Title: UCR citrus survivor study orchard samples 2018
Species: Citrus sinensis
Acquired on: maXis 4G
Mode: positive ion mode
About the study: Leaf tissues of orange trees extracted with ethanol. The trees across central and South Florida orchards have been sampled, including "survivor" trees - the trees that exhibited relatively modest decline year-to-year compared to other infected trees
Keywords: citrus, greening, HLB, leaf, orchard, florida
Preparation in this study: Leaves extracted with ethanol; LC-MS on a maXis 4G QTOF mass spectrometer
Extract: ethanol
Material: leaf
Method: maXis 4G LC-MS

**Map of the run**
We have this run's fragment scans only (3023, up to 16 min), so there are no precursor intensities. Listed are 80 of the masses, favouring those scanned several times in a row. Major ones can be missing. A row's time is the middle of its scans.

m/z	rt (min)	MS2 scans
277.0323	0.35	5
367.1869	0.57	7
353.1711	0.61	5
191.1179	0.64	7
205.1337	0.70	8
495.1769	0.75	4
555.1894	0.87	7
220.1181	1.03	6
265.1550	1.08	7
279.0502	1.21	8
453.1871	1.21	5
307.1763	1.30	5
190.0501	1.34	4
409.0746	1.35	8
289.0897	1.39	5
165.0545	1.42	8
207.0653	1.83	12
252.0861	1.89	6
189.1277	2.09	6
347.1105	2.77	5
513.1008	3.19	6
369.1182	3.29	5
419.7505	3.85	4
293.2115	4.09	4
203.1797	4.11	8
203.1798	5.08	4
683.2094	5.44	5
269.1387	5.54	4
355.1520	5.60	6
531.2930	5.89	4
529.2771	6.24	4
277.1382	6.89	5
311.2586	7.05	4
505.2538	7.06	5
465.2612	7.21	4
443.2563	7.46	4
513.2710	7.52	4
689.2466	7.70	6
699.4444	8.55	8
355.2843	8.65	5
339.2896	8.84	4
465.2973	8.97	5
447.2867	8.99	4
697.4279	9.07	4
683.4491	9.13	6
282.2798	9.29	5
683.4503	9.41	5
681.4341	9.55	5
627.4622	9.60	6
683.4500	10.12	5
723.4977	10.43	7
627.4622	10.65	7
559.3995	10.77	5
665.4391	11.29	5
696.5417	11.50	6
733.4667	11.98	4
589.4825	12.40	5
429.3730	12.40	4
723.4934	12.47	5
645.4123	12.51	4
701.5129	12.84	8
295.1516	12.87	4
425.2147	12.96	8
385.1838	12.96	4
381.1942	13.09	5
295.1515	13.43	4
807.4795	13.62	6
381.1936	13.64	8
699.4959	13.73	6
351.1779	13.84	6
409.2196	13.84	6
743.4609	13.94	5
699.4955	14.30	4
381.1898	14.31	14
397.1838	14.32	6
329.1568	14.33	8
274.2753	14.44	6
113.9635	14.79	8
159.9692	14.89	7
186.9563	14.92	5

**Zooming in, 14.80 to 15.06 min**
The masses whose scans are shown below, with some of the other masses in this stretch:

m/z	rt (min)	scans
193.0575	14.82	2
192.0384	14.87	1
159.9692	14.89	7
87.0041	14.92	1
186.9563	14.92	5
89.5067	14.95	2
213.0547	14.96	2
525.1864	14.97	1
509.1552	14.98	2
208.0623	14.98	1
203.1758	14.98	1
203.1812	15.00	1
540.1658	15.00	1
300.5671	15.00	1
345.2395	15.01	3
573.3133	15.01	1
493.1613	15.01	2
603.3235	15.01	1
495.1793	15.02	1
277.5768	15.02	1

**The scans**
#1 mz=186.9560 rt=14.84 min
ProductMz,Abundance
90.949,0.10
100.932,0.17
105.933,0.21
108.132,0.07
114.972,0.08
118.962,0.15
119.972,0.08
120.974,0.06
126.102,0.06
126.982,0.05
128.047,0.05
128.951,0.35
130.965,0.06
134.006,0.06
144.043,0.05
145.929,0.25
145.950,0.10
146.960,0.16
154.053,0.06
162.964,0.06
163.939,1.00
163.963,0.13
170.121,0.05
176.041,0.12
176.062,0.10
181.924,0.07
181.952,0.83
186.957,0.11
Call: Likely inorganic or metal-containing ion. A better scan would help confirm this.

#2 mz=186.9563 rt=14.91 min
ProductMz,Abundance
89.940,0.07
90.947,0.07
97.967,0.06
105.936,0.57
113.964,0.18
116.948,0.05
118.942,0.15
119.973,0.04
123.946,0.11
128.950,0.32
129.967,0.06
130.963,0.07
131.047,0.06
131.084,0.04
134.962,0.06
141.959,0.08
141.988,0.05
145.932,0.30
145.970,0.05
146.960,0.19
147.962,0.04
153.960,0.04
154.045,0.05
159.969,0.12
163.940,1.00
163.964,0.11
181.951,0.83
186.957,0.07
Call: Likely inorganic or metal-containing ion.

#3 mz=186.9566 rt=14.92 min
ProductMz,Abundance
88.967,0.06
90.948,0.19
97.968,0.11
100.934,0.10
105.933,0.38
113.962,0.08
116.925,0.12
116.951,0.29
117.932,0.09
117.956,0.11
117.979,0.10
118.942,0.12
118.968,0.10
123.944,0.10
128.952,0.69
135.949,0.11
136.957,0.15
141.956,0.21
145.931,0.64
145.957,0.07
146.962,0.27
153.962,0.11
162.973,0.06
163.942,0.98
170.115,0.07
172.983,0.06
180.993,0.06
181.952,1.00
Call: Likely inorganic or metal-containing ion.

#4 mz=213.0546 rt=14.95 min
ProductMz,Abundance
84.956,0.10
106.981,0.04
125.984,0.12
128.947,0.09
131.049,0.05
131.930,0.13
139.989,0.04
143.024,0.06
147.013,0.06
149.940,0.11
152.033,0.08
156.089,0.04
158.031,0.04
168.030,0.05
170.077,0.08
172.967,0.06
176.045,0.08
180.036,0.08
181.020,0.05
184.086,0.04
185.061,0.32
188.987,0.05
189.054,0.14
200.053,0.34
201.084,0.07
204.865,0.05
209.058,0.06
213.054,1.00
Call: The ion is C13H9O3+. A better scan would help confirm this.

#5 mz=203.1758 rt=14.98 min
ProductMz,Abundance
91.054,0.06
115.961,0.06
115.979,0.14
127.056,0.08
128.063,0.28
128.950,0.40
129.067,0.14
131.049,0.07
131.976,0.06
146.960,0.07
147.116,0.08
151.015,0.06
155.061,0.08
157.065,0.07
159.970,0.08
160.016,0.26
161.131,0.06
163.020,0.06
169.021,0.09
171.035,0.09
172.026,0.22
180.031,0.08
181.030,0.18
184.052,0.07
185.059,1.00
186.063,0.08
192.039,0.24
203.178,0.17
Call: No confident formula. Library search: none.

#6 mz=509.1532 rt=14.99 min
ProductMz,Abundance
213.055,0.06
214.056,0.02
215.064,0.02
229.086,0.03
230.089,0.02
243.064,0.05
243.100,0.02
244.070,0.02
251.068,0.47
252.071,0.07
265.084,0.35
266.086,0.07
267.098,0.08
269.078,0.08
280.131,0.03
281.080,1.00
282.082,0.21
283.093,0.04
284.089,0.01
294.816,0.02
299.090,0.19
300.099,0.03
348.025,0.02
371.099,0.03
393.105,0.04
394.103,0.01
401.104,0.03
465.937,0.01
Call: Likely metal adduct ion.

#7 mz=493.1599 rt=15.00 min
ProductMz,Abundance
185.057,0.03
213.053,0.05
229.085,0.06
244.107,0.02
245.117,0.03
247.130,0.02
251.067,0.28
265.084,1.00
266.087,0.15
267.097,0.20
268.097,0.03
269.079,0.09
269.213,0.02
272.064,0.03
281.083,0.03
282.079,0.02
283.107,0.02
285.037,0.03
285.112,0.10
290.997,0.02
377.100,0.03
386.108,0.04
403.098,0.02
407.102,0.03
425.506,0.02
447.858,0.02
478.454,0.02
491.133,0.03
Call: Likely formula C29H26O6 ([M+Na]+, ion C29H26NaO6+). A better scan would help confirm this.
Peaks:
  285.112: C17H17O4+
  269.079: C14H14NaO4+
  265.084: C15H14NaO3+
  251.067: C14H12NaO3+
  229.085: C14H13O3+
  213.053: C11H10NaO3+

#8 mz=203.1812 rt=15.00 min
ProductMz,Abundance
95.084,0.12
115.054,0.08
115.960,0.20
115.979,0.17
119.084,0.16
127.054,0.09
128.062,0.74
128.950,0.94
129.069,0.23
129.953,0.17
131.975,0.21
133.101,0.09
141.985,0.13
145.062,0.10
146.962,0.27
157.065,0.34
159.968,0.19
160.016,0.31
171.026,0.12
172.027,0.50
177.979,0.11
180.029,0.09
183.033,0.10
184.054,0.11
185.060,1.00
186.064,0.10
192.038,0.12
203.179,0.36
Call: No confident formula. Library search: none.

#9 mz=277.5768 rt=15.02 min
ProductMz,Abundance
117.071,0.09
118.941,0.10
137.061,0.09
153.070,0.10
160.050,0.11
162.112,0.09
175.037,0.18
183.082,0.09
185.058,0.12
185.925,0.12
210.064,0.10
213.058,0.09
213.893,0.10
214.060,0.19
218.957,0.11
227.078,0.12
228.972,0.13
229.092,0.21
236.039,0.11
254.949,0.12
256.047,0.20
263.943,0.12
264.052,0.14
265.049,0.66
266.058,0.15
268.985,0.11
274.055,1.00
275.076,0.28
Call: No confident formula. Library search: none.

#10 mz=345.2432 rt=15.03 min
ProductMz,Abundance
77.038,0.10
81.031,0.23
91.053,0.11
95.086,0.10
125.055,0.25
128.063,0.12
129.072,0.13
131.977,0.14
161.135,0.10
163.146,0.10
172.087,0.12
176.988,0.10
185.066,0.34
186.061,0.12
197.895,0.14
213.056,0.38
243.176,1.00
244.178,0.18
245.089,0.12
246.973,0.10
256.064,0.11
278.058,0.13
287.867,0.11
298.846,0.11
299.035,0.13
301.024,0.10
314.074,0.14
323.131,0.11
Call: Ion formula probably C22H33O3+. A better scan would help confirm this. Some main peaks are unassigned, so the spectrum may be mixed.

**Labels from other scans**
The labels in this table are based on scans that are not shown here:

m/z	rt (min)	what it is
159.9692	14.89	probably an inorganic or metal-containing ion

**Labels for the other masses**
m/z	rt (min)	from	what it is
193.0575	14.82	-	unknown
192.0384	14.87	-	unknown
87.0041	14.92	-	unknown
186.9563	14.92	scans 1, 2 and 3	probably an inorganic or metal-containing ion
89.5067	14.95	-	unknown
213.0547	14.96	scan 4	probably C13H9O3+
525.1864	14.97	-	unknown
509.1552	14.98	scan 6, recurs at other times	probably a metal adduct ion (perhaps background, or a peak's tail)
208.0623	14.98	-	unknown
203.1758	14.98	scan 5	unknown
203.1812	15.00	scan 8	unknown
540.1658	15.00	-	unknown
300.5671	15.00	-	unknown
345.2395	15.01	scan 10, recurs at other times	tentatively C22H33O3+ (the spectrum may be mixed) (perhaps background, or a peak's tail)
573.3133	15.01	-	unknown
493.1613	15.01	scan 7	probably C29H26O6 [M+Na]+
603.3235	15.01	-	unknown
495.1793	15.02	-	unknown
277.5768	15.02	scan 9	unknown